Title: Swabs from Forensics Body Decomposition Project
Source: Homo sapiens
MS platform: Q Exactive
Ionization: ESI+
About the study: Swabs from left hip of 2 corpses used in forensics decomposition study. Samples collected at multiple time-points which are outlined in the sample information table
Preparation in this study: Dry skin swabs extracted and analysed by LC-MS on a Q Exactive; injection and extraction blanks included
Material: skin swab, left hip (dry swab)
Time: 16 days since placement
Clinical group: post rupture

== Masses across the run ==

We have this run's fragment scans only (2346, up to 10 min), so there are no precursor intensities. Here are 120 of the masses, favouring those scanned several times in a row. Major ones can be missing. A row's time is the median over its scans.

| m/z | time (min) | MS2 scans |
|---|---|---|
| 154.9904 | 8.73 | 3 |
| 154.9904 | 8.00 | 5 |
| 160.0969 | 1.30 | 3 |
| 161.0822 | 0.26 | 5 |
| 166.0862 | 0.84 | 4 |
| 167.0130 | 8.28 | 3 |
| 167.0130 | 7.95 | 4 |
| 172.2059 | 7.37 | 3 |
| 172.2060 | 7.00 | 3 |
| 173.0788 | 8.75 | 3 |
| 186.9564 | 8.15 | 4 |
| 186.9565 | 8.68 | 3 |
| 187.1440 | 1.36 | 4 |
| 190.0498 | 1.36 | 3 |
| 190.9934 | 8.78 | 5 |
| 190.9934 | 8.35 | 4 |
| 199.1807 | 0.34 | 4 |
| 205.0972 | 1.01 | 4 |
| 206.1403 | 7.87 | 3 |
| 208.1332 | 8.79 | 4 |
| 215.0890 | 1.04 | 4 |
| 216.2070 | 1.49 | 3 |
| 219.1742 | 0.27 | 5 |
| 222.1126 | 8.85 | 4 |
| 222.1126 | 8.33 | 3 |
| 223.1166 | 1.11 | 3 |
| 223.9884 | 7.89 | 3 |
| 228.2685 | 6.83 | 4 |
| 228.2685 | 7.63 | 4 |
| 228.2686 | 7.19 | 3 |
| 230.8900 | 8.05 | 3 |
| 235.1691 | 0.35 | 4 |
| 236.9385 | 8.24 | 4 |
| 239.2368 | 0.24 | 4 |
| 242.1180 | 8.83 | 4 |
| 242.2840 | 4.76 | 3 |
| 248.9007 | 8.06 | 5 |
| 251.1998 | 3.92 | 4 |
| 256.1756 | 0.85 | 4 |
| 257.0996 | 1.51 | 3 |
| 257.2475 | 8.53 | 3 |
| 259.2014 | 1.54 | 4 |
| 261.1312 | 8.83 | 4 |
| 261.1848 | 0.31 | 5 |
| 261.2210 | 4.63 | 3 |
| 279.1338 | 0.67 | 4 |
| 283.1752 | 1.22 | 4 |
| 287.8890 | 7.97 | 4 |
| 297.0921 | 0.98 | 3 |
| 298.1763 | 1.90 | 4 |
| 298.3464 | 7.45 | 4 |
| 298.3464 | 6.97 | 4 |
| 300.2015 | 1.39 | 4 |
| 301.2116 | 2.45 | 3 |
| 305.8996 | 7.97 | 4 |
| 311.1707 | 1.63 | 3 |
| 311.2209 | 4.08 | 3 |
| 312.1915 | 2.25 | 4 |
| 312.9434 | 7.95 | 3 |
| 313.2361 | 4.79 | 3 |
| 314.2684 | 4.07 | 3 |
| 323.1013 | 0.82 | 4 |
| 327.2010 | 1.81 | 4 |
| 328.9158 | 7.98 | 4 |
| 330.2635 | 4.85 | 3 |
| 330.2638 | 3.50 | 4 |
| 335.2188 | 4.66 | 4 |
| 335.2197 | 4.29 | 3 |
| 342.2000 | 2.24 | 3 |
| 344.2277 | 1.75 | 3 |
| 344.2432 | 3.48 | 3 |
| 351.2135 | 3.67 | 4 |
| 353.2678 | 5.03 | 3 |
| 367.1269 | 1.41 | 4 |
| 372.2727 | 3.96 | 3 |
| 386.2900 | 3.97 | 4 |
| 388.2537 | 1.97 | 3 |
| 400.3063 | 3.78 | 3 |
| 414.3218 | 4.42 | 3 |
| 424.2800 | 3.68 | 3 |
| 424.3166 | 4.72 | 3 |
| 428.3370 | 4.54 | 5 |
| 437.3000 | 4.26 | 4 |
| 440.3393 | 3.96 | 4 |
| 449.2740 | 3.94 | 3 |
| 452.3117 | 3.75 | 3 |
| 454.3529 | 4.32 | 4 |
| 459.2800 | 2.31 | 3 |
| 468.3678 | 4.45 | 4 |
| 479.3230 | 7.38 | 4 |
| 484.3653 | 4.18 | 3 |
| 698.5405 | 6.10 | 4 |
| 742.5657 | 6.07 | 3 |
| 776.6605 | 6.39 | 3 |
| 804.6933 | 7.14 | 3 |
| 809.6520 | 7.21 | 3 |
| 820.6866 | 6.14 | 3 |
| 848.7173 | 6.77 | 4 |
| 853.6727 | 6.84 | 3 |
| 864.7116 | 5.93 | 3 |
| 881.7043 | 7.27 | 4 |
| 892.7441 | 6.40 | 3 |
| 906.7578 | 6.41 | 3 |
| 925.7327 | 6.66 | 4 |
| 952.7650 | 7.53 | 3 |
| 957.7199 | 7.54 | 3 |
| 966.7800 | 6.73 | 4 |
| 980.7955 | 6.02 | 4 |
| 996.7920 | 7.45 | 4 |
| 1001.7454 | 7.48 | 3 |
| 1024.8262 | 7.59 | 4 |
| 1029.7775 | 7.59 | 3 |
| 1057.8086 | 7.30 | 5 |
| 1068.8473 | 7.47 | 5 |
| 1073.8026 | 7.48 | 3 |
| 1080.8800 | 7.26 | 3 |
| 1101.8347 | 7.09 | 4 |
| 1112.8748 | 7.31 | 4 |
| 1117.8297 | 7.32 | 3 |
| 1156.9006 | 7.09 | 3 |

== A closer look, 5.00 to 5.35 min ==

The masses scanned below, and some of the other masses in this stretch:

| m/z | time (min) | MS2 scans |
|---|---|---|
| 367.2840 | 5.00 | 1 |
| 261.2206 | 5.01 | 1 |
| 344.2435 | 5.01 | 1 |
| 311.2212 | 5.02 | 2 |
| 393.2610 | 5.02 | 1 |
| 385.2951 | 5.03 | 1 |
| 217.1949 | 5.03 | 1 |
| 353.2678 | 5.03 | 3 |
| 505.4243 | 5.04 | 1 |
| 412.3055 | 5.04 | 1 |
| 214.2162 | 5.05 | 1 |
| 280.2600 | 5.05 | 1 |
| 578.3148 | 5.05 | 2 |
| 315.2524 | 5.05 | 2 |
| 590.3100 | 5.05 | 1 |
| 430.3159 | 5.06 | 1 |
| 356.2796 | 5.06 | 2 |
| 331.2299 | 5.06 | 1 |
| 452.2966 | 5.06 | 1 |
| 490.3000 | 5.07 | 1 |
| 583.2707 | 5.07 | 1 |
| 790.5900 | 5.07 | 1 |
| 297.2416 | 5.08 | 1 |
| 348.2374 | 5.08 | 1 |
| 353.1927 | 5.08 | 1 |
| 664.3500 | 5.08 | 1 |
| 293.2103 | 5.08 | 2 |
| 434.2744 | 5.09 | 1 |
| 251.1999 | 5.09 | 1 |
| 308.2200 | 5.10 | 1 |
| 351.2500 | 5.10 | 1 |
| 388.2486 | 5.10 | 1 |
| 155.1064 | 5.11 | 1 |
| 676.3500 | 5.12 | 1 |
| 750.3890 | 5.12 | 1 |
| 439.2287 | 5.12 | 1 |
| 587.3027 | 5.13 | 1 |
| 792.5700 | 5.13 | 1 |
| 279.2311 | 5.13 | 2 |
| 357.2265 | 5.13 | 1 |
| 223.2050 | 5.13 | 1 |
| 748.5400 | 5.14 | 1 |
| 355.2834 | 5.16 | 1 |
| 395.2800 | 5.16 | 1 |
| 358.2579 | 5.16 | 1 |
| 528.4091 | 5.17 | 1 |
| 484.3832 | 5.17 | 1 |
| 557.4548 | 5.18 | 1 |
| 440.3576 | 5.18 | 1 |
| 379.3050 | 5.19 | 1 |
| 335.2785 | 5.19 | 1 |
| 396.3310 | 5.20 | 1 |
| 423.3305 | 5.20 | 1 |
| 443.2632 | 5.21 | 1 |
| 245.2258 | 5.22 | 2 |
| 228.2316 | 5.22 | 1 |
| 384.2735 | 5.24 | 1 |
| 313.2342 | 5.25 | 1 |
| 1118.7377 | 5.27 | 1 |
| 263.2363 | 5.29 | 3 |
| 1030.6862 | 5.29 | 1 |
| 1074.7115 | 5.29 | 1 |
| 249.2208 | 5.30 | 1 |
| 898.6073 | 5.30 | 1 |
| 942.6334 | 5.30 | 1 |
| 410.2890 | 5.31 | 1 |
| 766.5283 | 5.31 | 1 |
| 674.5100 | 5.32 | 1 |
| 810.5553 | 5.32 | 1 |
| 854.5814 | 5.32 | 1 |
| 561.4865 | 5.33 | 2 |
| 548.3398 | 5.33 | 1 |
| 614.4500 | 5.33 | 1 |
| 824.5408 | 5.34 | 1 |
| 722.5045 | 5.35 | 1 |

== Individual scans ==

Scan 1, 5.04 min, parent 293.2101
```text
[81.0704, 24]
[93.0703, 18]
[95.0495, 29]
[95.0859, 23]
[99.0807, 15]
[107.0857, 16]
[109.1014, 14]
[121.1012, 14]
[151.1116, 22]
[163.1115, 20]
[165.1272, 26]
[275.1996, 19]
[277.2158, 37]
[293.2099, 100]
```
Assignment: Composition C18H29O3+; not identified further. Estimated probability 1.00. Class: Fatty Acyls.
Peak assignments: 81.0704 C6H9+; 93.0703 C7H9+; 95.0495 C6H7O+; 95.0859 C7H11+; 99.0807 C6H11O+; 107.0857 C8H11+; 109.1014 C8H13+; 121.1012 C9H13+; 151.1116 C10H15O+; 163.1115 C11H15O+; 165.1272 C11H17O+; 275.1996 C18H27O2+; 293.2099 precursor

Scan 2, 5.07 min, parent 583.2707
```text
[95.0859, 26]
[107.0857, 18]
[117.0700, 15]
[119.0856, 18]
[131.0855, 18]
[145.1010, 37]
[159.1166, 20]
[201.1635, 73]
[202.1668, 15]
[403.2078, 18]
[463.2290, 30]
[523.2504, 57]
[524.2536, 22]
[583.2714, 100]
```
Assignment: Best ion formula, uncertain: C27H44NaO12+. Estimated probability 0.75.
Peak assignments: 95.0859 C7H11+; 107.0857 C8H11+; 117.0700 C9H9+; 119.0856 C9H11+; 131.0855 C10H11+; 145.1010 C11H13+; 159.1166 C12H15+; 201.1635 C15H21+; 403.2078 C21H32NaO6+; 463.2290 C23H36NaO8+; 523.2504 C25H40NaO10+; 583.2714 precursor

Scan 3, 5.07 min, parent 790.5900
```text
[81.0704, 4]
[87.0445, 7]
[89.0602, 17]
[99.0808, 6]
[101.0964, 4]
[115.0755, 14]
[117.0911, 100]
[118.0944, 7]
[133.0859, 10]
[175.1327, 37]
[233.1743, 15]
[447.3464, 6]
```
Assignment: [M+NH4]+ of C39H80O14, probably CC(O)COC(C)COC(C)COC(C)COC(C)COC(C)COC(C)COC(C)COC(C)COC(C)COC(C)COC(C)COC(C)CO. Estimated probability 0.73. Class: Organooxygen compounds.
Peak assignments: 81.0704 C6H9+; 87.0445 C4H7O2+; 89.0602 C4H9O2+ (*COC(C)CO); 99.0808 C6H11O+; 101.0964 C6H13O+; 115.0755 C6H11O2+; 117.0911 C6H13O2+; 133.0859 C6H13O3+; 175.1327 C9H19O3+; 233.1743 C12H25O4+
Chance of each structure for C39H80O14 [M+NH4]+: CC(O)COC(C)COC(C)COC(C)COC(C)COC(C)COC(C)COC(C)COC(C)COC(C)COC(C)COC(C)COC(C)CO, p=73%; other, p=27%

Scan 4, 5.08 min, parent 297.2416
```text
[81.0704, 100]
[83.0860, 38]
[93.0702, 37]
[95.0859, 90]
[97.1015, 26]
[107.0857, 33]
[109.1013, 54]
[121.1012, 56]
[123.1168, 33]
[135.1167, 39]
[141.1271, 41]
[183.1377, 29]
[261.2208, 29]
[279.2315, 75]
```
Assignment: Composition C18H33O3+; not identified further. Estimated probability 1.00.
Peak assignments: 81.0704 C6H9+; 83.0860 C6H11+; 93.0702 C7H9+; 95.0859 C7H11+; 97.1015 C7H13+; 107.0857 C8H11+; 109.1013 C8H13+; 121.1012 C9H13+; 123.1168 C9H15+; 135.1167 C10H15+; 141.1271 C9H17O+; 183.1377 C11H19O2+; 261.2208 C18H29O+; 279.2315 C18H31O2+

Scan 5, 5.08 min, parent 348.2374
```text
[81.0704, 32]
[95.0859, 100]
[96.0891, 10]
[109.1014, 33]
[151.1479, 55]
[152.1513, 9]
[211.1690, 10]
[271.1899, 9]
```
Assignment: Likely formula C17H30O6 ([M+NH4]+, ion C17H34NO6+). Estimated probability 0.99.
Peak assignments: 81.0704 C6H9+; 95.0859 C7H11+; 109.1014 C8H13+; 151.1479 C11H19+; 211.1690 C13H23O2+; 271.1899 C15H27O4+
Chance of each structure for C17H30O6 [M+NH4]+: (3,7-diacetyloxy-2,8-dimethylnonan-5-yl) acetate, CC(=O)OC(CC(OC(C)=O)C(C)C)CC(OC(C)=O)C(C)C, p=11%; 2,2-bis(acetyloxymethyl)nonyl acetate, CCCCCCCC(COC(C)=O)(COC(C)=O)COC(C)=O, p=4%; other, p=85%

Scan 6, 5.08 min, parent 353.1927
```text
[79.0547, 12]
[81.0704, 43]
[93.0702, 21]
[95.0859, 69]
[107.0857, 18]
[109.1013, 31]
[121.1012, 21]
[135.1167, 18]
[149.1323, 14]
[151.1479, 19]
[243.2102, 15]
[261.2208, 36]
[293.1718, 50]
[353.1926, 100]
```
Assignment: Comes out with scan 5, and together they fit one molecule, C17H30O6, as [M+NH4]+ there and [M+Na]+ here. So this ion is probably C17H30NaO6+.
Peak assignments: 79.0547 C6H7+; 81.0704 C6H9+; 93.0702 C7H9+; 95.0859 C7H11+; 107.0857 C8H11+; 109.1013 C8H13+; 121.1012 C9H13+; 135.1167 C10H15+; 149.1323 C11H17+; 151.1479 C11H19+; 293.1718 C15H26NaO4+; 353.1926 precursor

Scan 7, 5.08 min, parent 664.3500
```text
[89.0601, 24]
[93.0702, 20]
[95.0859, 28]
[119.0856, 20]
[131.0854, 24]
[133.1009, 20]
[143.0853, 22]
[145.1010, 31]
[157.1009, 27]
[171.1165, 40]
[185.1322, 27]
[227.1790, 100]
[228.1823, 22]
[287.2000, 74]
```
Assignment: Low-mass fragments fit 171.1165 C13H15+, 157.1009 C12H13+, 145.1010 C11H13+, 143.0853 C11H11+, 133.1009 C10H13+, 131.0854 C10H11+, 119.0856 C9H11+, 95.0859 C7H11+, 93.0702 C7H9+, 89.0601 C4H9O2+.

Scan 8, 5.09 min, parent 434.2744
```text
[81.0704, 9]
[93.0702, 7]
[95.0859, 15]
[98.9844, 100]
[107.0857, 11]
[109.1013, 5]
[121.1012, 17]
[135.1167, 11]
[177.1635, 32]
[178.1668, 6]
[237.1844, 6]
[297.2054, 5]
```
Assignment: Likely formula C21H36O8 ([M+NH4]+, ion C21H40NO8+). Some main peaks are unassigned, so the spectrum may be mixed.

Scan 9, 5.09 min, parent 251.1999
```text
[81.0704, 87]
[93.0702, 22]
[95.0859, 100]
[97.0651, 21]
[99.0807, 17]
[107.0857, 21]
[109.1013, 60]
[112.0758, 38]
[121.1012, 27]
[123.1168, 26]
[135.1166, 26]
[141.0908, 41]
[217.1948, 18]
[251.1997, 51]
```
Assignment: Composition C16H27O2+; not identified further. Estimated probability 1.00.
Peak assignments: 81.0704 C6H9+; 93.0702 C7H9+; 95.0859 C7H11+; 97.0651 C6H9O+; 99.0807 C6H11O+; 107.0857 C8H11+; 109.1013 C8H13+; 121.1012 C9H13+; 123.1168 C9H15+; 135.1166 C10H15+; 141.0908 C8H13O2+; 251.1997 precursor

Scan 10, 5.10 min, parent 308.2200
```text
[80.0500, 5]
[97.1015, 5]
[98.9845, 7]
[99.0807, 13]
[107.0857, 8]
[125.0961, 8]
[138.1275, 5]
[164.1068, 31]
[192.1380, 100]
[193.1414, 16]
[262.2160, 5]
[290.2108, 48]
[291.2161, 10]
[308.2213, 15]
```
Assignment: Composition C18H30NO3+; not identified further. Estimated probability 1.00.
Peak assignments: 80.0500 C5H6N+; 97.1015 C7H13+; 99.0807 C6H11O+; 107.0857 C8H11+; 125.0961 C8H13O+; 138.1275 C9H16N+; 164.1068 C10H14NO+; 192.1380 C12H18NO+; 262.2160 C17H28NO+; 290.2108 C18H28NO2+; 308.2213 precursor

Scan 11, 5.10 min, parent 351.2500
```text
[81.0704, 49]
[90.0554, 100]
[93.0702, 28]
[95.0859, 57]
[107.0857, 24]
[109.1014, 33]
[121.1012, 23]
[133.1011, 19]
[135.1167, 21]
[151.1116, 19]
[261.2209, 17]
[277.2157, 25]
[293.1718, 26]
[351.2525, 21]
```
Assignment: Likely formula C19H36O4 ([M+Na]+, ion C19H36NaO4+). Estimated probability 0.75.
Peak assignments: 81.0704 C6H9+; 93.0702 C7H9+; 95.0859 C7H11+; 107.0857 C8H11+; 109.1014 C8H13+; 121.1012 C9H13+; 133.1011 C10H13+; 135.1167 C10H15+; 151.1116 C10H15O+; 261.2209 C18H29O+; 293.1718 C15H26NaO4+; 351.2525 precursor

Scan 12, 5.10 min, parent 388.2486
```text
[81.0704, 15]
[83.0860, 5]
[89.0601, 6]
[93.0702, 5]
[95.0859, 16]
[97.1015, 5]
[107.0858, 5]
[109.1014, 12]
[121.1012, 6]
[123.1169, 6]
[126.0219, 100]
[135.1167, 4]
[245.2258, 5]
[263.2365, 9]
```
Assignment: Lipid FA 18:2 amide of taurine (C20H37NO4S, [M+H]+), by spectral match. The chain is known only by its carbons and double bonds. Class: N-acyl amide.
Peak assignments: 81.0704 C6H9+; 83.0860 C6H11+; 93.0702 C7H9+; 95.0859 C7H11+; 97.1015 C7H13+; 107.0858 C8H11+; 109.1014 C8H13+; 121.1012 C9H13+; 123.1169 C9H15+; 126.0219 C2H8NO3S+; 135.1167 C10H15+; 245.2258 C18H29+; 263.2365 C18H31O+

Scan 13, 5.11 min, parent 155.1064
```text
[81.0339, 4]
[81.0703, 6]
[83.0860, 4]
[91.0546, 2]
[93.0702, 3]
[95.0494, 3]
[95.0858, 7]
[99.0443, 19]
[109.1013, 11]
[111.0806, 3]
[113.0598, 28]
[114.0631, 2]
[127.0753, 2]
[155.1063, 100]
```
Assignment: Likely formula C9H14O2 ([M+H]+, ion C9H15O2+). Estimated probability 0.99.
Peak assignments: 81.0339 C5H5O+; 81.0703 C6H9+; 83.0860 C6H11+; 91.0546 C7H7+; 93.0702 C7H9+; 95.0494 C6H7O+; 95.0858 C7H11+; 99.0443 C5H7O2+; 109.1013 C8H13+; 111.0806 C7H11O+; 113.0598 C6H9O2+; 127.0753 C7H11O2+; 155.1063 precursor

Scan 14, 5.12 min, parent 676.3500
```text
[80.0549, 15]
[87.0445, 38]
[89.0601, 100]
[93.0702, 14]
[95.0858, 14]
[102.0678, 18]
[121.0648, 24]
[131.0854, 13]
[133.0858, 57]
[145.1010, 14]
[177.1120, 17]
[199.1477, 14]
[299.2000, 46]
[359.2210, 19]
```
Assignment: Low-mass fragments fit 145.1010 C11H13+, 131.0854 C10H11+, 95.0858 C7H11+, 93.0702 C7H9+, 89.0601 C4H9O2+, 87.0445 C4H7O2+. Formula candidates: C32H54NO14+, score 0.10.

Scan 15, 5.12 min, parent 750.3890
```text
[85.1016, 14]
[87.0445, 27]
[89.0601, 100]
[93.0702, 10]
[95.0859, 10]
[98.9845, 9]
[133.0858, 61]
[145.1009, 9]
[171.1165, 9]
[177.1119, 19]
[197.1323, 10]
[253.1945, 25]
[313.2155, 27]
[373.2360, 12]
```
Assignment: Formula candidates: C35H60NO16+, score 0.73. The first would be C35H56O16 as [M+NH4]+. If C35H60NO16+: fragments: 373.2360 C23H33O4+, 313.2155 C21H29O2+, 253.1945 C19H25+, 197.1323 C15H17+, 177.1119 C8H17O4+, 171.1165 C13H15+, 145.1009 C11H13+, 133.0858 C6H13O3+, 95.0859 C7H11+, 93.0702 C7H9+, 89.0601 C4H9O2+, 87.0445 C4H7O2+, 85.1016 C6H13+.

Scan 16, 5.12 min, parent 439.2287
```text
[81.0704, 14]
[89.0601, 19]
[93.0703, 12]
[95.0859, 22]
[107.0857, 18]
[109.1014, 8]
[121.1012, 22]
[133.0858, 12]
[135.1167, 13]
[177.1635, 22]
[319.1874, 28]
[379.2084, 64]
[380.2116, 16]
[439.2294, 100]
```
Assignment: Elutes with scan 8, and the two masses fit one molecule, C21H36O8, as [M+NH4]+ there and [M+Na]+ here. The ion is then C21H36NaO8+.
Peak assignments: 81.0704 C6H9+; 89.0601 C4H9O2+; 93.0703 C7H9+; 95.0859 C7H11+; 107.0857 C8H11+; 109.1014 C8H13+; 121.1012 C9H13+; 133.0858 C6H13O3+; 135.1167 C10H15+; 177.1635 C13H21+; 319.1874 C17H28NaO4+; 379.2084 C19H32NaO6+; 439.2294 precursor

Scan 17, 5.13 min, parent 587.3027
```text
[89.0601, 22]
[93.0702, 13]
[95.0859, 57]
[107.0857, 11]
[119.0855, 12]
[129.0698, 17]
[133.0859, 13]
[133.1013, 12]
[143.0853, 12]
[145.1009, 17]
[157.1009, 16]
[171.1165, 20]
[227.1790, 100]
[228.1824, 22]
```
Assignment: Low-mass fragments fit 171.1165 C13H15+, 157.1009 C12H13+, 145.1009 C11H13+, 143.0853 C11H11+, 133.1013 C10H13+, 129.0698 C10H9+, 119.0855 C9H11+, 107.0857 C8H11+, 95.0859 C7H11+, 93.0702 C7H9+, 89.0601 C4H9O2+. Formula candidates: C29H47O12+, score 0.11.

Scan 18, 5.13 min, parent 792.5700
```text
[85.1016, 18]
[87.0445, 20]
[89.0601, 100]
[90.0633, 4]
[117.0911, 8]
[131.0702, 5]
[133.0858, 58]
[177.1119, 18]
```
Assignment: [M+NH4]+ of C38H78O15; a weak lead is CCCCCCCCCCOCCOCCOCCOCCOCCOCCOCCOCCOCCOCCOCCOCCOCCOCCO or something close to it. Estimated probability 0.68. Class: Organooxygen compounds.
Peak assignments: 85.1016 C6H13+; 87.0445 C4H7O2+; 89.0601 C4H9O2+; 117.0911 C6H13O2+; 131.0702 C6H11O3+; 133.0858 C6H13O3+; 177.1119 C8H17O4+

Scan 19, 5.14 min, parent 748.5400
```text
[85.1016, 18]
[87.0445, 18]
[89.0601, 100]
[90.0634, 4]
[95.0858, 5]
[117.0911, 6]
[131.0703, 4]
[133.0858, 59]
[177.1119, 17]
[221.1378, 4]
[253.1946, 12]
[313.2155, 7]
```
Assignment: Likely formula C36H74O14 ([M+NH4]+, ion C36H78NO14+). Estimated probability 0.80. Class: Organooxygen compounds.
Peak assignments: 85.1016 C6H13+; 87.0445 C4H7O2+; 89.0601 C4H9O2+; 95.0858 C7H11+; 117.0911 C6H13O2+; 131.0703 C6H11O3+; 133.0858 C6H13O3+; 177.1119 C8H17O4+; 221.1378 C10H21O5+; 253.1946 C19H25+; 313.2155 C21H29O2+
Chance of each structure for C36H74O14 [M+NH4]+: CCCCCCCCCCOCCOCCOCCOCCOCCOCCOCCOCCOCCOCCOCCOCCOCCO, p=44%; other, p=56%

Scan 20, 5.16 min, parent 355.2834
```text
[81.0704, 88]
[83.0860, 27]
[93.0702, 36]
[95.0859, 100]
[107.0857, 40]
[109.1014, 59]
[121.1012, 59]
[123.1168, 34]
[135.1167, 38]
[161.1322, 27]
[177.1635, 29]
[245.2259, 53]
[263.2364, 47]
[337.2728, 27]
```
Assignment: Likely formula C21H38O4 ([M+H]+, ion C21H39O4+). Estimated probability 0.95.
Peak assignments: 81.0704 C6H9+; 83.0860 C6H11+; 93.0702 C7H9+; 95.0859 C7H11+; 107.0857 C8H11+; 109.1014 C8H13+; 121.1012 C9H13+; 123.1168 C9H15+; 135.1167 C10H15+; 161.1322 C12H17+; 177.1635 C13H21+; 245.2259 C18H29+; 263.2364 C18H31O+; 337.2728 C21H37O3+

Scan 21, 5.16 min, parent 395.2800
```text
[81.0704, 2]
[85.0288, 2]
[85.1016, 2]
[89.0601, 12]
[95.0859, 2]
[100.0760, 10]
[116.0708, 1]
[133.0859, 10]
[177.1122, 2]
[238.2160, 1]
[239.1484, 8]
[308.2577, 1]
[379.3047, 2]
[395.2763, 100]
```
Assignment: Low-mass fragments fit 116.0708 C5H10NO2+, 100.0760 C5H10NO+, 95.0859 C7H11+, 89.0601 C4H9O2+, 85.1016 C6H13+, 85.0288 C4H5O2+, 81.0704 C6H9+.

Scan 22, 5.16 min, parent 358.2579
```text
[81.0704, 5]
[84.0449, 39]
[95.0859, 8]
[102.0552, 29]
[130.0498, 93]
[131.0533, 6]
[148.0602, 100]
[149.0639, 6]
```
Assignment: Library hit: CCCCCCCCCCCCCC(=O)NC(CCC(=O)O)C(=O)O; C19H35NO5; [M+H]+. Branching and double-bond position are not determined by this spectrum.
Peak assignments: 81.0704 C6H9+; 84.0449 C4H6NO+; 95.0859 C7H11+; 102.0552 C4H8NO2+; 130.0498 C5H8NO3+; 148.0602 C5H10NO4+

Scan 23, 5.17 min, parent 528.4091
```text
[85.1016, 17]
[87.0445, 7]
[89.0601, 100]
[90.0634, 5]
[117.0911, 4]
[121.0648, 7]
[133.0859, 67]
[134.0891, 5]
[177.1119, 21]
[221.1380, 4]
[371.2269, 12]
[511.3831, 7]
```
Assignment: Likely formula C26H54O9 ([M+NH4]+, ion C26H58NO9+). Estimated probability 0.97. Class: Organooxygen compounds.
Peak assignments: 85.1016 C6H13+; 87.0445 C4H7O2+; 89.0601 C4H9O2+; 117.0911 C6H13O2+; 121.0648 C8H9O+; 133.0859 C6H13O3+; 177.1119 C8H17O4+; 221.1380 C10H21O5+; 371.2269 C16H35O9+; 511.3831 C26H55O9+
Chance of each structure for C26H54O9 [M+NH4]+: CCCCCCCCCCOCCOCCOCCOCCOCCOCCOCCOCCO, p=46%; CC(C)CCCCCCCOCCOCCOCCOCCOCCOCCOCCOCCO, p=5%; other, p=49%

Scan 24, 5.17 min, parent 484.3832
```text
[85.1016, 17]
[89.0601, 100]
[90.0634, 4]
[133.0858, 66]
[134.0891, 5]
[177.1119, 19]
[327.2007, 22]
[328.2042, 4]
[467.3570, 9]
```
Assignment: [M+NH4]+ of C24H50O8; a weak lead is CCCCCCCCCCOCCOCCOCCOCCOCCOCCOCCO or something close to it. Estimated probability 0.65. Class: Organooxygen compounds.
Peak assignments: 85.1016 C6H13+; 89.0601 C4H9O2+; 133.0858 C6H13O3+; 177.1119 C8H17O4+; 327.2007 C14H31O8+; 467.3570 C24H51O8+

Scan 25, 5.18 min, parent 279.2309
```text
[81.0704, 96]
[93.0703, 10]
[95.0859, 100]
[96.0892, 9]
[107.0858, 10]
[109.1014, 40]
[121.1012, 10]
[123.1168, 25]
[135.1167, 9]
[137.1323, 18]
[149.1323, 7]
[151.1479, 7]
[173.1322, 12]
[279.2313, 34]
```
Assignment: C18H30O2, seen as [M+H]+: FA 18:3. Double-bond position and branching are not determined. Belongs to fatty acid.
Peak assignments: 81.0704 C6H9+; 93.0703 C7H9+; 95.0859 C7H11+; 107.0858 C8H11+; 109.1014 C8H13+; 121.1012 C9H13+; 123.1168 C9H15+; 135.1167 C10H15+; 137.1323 C10H17+; 149.1323 C11H17+; 151.1479 C11H19+; 279.2313 precursor

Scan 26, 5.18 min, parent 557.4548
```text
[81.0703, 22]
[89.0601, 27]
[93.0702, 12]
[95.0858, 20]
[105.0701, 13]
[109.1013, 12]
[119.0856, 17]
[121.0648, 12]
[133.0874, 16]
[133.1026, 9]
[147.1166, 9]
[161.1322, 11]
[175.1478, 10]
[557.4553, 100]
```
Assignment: Best ion formula, uncertain: C36H61O4+. Estimated probability 0.70.
Peak assignments: 81.0703 C6H9+; 93.0702 C7H9+; 95.0858 C7H11+; 105.0701 C8H9+; 109.1013 C8H13+; 119.0856 C9H11+; 121.0648 C8H9O+; 147.1166 C11H15+; 161.1322 C12H17+; 175.1478 C13H19+; 557.4553 precursor

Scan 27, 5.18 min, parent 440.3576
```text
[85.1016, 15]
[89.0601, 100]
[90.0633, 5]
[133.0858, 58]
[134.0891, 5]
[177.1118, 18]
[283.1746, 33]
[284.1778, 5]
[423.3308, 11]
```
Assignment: Likely formula C22H46O7 ([M+NH4]+, ion C22H50NO7+). Estimated probability 1.00. Class: Organooxygen compounds.
Peak assignments: 85.1016 C6H13+; 89.0601 C4H9O2+; 133.0858 C6H13O3+; 177.1118 C8H17O4+; 283.1746 C12H27O7+; 423.3308 C22H47O7+
Chance of each structure for C22H46O7 [M+NH4]+: CCCCCCCCCCOCCOCCOCCOCCOCCOCCO, p=45%; CC(C)CCCCCCCOCCOCCOCCOCCOCCOCCO, p=6%; other, p=49%

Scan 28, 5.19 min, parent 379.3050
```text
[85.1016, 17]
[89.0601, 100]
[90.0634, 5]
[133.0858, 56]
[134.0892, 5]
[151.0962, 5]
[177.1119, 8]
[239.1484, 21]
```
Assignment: Level 3: related to the [M+H]+ ion of Laureth-5, CCCCCCCCCCCCOCCOCCOCCOCCOCCO, with -C2H4 (-28.0313 Da). Ion C20H43O6+, neutral C20H42O6. Reads as C2H4 fewer (chain two carbons shorter). Treat the relationship as a lead only.
Peak assignments: 85.1016 C6H13+; 89.0601 C4H9O2+; 133.0858 C6H13O3+; 151.0962 C6H15O4+; 177.1119 C8H17O4+; 239.1484 C10H23O6+

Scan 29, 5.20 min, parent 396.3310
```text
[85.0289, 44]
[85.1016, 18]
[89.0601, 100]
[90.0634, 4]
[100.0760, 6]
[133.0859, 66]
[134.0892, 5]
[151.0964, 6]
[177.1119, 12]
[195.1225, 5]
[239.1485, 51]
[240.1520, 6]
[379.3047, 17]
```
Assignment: Comes out with scan 28, and together they fit one molecule, C20H42O6, as [M+H]+ there and [M+NH4]+ here. The ion is then C20H46NO6+.
Peak assignments: 85.0289 C4H5O2+; 85.1016 C6H13+; 89.0601 C4H9O2+; 133.0859 C6H13O3+; 151.0964 C6H15O4+; 177.1119 C8H17O4+; 195.1225 C8H19O5+; 239.1485 C10H23O6+; 379.3047 C20H43O6+
Chance of each structure for C20H42O6 [M+NH4]+: 2-[2-[2-[2-(2-decoxyethoxy)ethoxy]ethoxy]ethoxy]ethanol, CCCCCCCCCCOCCOCCOCCOCCOCCO, p=52%; CCCCC(C)CCCCOCCOCCOCCOCCOCCO, p=6%; CCCCCCC(C)CCOCCOCCOCCOCCOCCO, p=5%; CC(C)CCCCCCCOCCOCCOCCOCCOCCO, p=4%; CCCCCC(C)CCCOCCOCCOCCOCCOCCO, p=4%; other, p=29%

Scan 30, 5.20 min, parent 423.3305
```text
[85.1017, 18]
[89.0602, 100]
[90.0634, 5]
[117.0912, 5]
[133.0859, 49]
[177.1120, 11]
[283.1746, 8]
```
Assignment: Comes out with scan 27, and the two masses fit one molecule, C22H46O7, as [M+NH4]+ there and [M+H]+ here. [M+H]+ of C22H46O7; a weak lead is CCCCCCCCCCOCCOCCOCCOCCOCCOCCO or something close to it. Estimated probability 0.62. Class: Organooxygen compounds.
Peak assignments: 85.1017 C6H13+; 89.0602 C4H9O2+; 117.0912 C6H13O2+; 133.0859 C6H13O3+; 177.1120 C8H17O4+; 283.1746 C12H27O7+

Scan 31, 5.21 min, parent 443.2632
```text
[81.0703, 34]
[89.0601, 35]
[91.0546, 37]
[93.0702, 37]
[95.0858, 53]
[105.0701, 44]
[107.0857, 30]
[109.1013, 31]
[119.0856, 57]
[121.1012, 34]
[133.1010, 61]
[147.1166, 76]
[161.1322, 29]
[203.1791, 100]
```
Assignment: Likely formula C23H38O8 ([M+H]+, ion C23H39O8+). Estimated probability 0.75.
Peak assignments: 81.0703 C6H9+; 89.0601 C4H9O2+; 91.0546 C7H7+; 93.0702 C7H9+; 95.0858 C7H11+; 105.0701 C8H9+; 107.0857 C8H11+; 109.1013 C8H13+; 119.0856 C9H11+; 121.1012 C9H13+; 133.1010 C10H13+; 147.1166 C11H15+; 161.1322 C12H17+; 203.1791 C15H23+
Chance of each structure for C23H38O8 [M+H]+: Cochliobolin E, CC(=O)OCC1C2C(COC3OC(CO)C(O)C(O)C3O)=C(C)C1(C)CCC2C(C)C, p=20%; other, p=80%

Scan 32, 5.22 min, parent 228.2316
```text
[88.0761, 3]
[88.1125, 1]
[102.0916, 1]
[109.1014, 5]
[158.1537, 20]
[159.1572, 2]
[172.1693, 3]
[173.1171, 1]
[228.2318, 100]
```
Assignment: Likely formula C14H29NO ([M+H]+, ion C14H30NO+). Estimated probability 1.00. Class: Fatty Acyls.
Peak assignments: 88.0761 C4H10NO+; 88.1125 C5H14N+; 102.0916 C5H12NO+; 109.1014 C8H13+; 158.1537 C9H20NO+; 172.1693 C10H22NO+; 228.2318 precursor
Chance of each structure for C14H29NO [M+H]+: N-pentylnonanamide, CCCCCCCCC(=O)NCCCCC, p=38%; CCCCCCCCC(=O)NCC(C)CC (in silico), p=7%; other, p=55%

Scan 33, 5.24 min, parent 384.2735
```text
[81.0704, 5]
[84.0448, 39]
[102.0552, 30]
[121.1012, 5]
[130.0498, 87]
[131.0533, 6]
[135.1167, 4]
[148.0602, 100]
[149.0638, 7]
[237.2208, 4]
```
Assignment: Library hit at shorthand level: FA 16:1 amide of glutamic acid | C21H37NO5 | [M+H]+. Belongs to N-acyl amide.
Peak assignments: 81.0704 C6H9+; 84.0448 C4H6NO+; 102.0552 C4H8NO2+; 121.1012 C9H13+; 130.0498 C5H8NO3+; 135.1167 C10H15+; 148.0602 C5H10NO4+; 237.2208 C16H29O+

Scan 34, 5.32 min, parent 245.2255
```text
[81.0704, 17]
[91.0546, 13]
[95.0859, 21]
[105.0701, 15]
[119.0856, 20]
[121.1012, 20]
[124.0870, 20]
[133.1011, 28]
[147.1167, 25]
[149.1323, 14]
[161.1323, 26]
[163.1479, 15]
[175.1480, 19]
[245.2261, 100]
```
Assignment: Composition C18H29+; not identified further. Estimated probability 1.00.
Peak assignments: 81.0704 C6H9+; 91.0546 C7H7+; 95.0859 C7H11+; 105.0701 C8H9+; 119.0856 C9H11+; 121.1012 C9H13+; 133.1011 C10H13+; 147.1167 C11H15+; 149.1323 C11H17+; 161.1323 C12H17+; 163.1479 C12H19+; 175.1480 C13H19+; 245.2261 precursor
Chance of each structure for C18H30O [M+H-H2O]+: octadeca-7,9,12,15-tetraen-6-ol, CCC=CCC=CCC=CC=CC(O)CCCCC, p=44%; octadeca-3,6,10,12-tetraen-9-ol, CCC=CCC=CCC(O)C=CC=CCCCCC, p=6%; octadeca-4,6,9,12-tetraen-3-ol, CCCCCC=CCC=CCC=CC=CC(O)CC, p=4%; other, p=46%

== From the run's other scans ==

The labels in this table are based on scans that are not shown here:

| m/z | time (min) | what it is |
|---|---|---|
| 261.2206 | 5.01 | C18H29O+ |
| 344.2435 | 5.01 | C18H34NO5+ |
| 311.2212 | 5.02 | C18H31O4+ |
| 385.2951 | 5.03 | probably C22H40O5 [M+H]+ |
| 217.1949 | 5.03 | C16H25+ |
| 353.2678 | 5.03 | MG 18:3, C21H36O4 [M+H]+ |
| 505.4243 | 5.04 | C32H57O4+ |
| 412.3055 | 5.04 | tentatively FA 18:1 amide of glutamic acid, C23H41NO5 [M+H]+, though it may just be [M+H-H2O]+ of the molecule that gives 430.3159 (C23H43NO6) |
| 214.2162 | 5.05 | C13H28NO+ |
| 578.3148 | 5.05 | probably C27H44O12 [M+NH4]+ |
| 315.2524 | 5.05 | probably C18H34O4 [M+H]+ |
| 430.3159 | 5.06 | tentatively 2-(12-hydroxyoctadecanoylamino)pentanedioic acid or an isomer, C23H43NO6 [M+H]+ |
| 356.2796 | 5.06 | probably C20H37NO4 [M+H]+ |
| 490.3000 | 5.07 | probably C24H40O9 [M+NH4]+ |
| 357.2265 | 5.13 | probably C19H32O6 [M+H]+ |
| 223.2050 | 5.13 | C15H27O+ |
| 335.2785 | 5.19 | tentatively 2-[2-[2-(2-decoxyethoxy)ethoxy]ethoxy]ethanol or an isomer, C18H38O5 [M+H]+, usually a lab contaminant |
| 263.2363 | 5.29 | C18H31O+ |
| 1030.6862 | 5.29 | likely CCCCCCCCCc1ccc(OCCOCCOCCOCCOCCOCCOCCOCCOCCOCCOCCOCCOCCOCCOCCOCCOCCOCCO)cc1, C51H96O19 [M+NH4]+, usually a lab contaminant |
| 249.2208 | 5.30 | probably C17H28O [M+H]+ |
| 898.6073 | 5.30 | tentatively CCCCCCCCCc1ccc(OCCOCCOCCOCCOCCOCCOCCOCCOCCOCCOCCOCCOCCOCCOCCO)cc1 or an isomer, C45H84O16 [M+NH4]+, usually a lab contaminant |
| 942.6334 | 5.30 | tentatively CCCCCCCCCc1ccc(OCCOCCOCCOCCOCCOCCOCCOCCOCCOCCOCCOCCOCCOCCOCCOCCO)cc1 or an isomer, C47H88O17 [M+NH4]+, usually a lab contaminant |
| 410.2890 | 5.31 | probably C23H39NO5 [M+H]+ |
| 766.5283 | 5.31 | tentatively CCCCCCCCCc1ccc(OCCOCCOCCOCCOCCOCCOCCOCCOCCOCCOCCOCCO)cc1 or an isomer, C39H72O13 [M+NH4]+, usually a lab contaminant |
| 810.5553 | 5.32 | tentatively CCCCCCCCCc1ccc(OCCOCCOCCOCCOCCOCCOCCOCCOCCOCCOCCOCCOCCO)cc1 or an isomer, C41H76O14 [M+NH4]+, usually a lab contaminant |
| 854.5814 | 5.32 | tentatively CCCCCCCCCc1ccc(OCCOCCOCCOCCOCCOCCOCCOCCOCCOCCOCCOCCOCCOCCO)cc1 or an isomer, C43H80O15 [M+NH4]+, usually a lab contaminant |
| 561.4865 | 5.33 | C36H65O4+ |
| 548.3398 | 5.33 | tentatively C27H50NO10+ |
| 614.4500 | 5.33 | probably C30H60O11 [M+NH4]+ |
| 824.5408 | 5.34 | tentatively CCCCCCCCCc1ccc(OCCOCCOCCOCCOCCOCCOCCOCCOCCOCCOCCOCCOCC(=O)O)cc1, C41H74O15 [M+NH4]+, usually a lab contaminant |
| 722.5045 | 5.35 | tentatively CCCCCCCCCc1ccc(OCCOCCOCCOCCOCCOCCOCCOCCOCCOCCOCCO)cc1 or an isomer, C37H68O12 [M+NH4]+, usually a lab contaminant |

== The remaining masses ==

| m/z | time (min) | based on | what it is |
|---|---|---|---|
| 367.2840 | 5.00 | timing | probably [M+H-H2O]+ of the molecule that gives 385.2951 (C22H40O5) |
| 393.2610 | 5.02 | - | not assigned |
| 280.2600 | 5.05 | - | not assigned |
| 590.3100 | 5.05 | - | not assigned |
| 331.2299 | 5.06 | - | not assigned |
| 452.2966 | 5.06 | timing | probably [M+Na]+ of the molecule that gives 430.3159 (C23H43NO6) |
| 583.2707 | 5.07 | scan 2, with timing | probably [M+Na]+ of the molecule that gives 578.3148 (C27H44O12) |
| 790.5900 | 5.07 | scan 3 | likely CC(O)COC(C)COC(C)COC(C)COC(C)COC(C)COC(C)COC(C)COC(C)COC(C)COC(C)COC(C)COC(C)CO, C39H80O14 [M+NH4]+, usually a lab contaminant |
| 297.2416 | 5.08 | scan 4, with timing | probably [M+H-H2O]+ of the molecule that gives 315.2524 (C18H34O4) |
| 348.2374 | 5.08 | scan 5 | probably C17H30O6 [M+NH4]+ |
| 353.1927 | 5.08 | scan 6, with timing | probably [M+Na]+ of the molecule that gives 348.2374 (C17H30O6) |
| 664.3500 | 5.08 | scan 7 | not assigned |
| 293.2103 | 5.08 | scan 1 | C18H29O3+ |
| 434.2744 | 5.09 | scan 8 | probably C21H36O8 [M+NH4]+ (the spectrum may be mixed) |
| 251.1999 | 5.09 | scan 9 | C16H27O2+ |
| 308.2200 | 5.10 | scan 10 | C18H30NO3+ |
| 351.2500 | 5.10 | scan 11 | probably C19H36O4 [M+Na]+ |
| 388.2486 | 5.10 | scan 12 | putatively FA 18:2 amide of taurine, C20H37NO4S [M+H]+ |
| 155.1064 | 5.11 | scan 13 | probably C9H14O2 [M+H]+ |
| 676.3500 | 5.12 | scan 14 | not assigned |
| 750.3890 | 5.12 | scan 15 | not assigned |
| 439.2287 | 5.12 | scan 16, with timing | probably [M+Na]+ of the molecule that gives 434.2744 (C21H36O8) |
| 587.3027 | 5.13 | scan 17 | not assigned |
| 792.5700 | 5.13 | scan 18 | tentatively CCCCCCCCCCOCCOCCOCCOCCOCCOCCOCCOCCOCCOCCOCCOCCOCCOCCO or an isomer, C38H78O15 [M+NH4]+, usually a lab contaminant |
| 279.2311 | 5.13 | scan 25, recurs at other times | putatively FA 18:3, C18H30O2 [M+H]+ (perhaps background, or a peak's tail) |
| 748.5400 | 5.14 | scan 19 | probably C36H74O14 [M+NH4]+ |
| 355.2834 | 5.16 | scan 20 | probably C21H38O4 [M+H]+ |
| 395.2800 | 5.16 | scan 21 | not assigned |
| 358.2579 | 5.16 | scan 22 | putatively CCCCCCCCCCCCCC(=O)NC(CCC(=O)O)C(=O)O or an isomer, C19H35NO5 [M+H]+ |
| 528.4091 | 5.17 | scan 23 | probably C26H54O9 [M+NH4]+ |
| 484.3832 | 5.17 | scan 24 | tentatively CCCCCCCCCCOCCOCCOCCOCCOCCOCCOCCO or an isomer, C24H50O8 [M+NH4]+, usually a lab contaminant |
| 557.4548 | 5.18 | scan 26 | tentatively C36H61O4+ |
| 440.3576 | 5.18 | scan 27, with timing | probably [M+NH4]+ of the molecule that gives 423.3305 (tentatively CCCCCCCCCCOCCOCCOCCOCCOCCOCCO or an isomer), usually a lab contaminant |
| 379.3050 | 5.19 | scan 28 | probably C20H42O6 [M+H]+ |
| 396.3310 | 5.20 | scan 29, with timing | probably [M+NH4]+ of the molecule that gives 379.3050 (C20H42O6) |
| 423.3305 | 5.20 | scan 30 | tentatively CCCCCCCCCCOCCOCCOCCOCCOCCOCCO or an isomer, C22H46O7 [M+H]+, usually a lab contaminant |
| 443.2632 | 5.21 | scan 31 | probably C23H38O8 [M+H]+ |
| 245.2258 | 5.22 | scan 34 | C18H29+ |
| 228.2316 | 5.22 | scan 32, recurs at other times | probably C14H29NO [M+H]+ (perhaps background, or a peak's tail) |
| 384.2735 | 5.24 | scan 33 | putatively FA 16:1 amide of glutamic acid, C21H37NO5 [M+H]+ |
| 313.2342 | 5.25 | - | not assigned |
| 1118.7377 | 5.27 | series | probably a PEG-type polymer or detergent, one of a series 44.026 Da apart in neutral mass |
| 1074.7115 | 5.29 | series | probably a PEG-type polymer or detergent, one of a series 44.026 Da apart in neutral mass |
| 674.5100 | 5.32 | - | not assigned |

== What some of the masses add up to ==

- At 5.03 min, 2 masses probably come from one molecule, C22H40O5: 385.2951 [M+H]+ and 367.2840 [M+H-H2O]+.
- At 5.05 min, 2 masses probably come from one molecule, C27H44O12: 578.3148 [M+NH4]+ and 583.2707 [M+Na]+.
- At 5.05 min, 2 masses probably come from one molecule, C18H34O4: 315.2524 [M+H]+ and 297.2416 [M+H-H2O]+.
- At 5.06 min, 2 masses probably come from one molecule, tentatively 2-(12-hydroxyoctadecanoylamino)pentanedioic acid or an isomer (C23H43NO6): 430.3159 [M+H]+ and 452.2966 [M+Na]+.
- At 5.08 min, 2 masses probably come from one molecule, C17H30O6: 348.2374 [M+NH4]+ and 353.1927 [M+Na]+.
- At 5.09 min, 2 masses probably come from one molecule, C21H36O8: 434.2744 [M+NH4]+ and 439.2287 [M+Na]+.
- At 5.19 min, 2 masses probably come from one molecule, C20H42O6: 379.3050 [M+H]+ and 396.3310 [M+NH4]+.
- At 5.20 min, 2 masses probably come from one molecule, tentatively CCCCCCCCCCOCCOCCOCCOCCOCCOCCO or an isomer (C22H46O7), usually a lab contaminant: 423.3305 [M+H]+ and 440.3576 [M+NH4]+.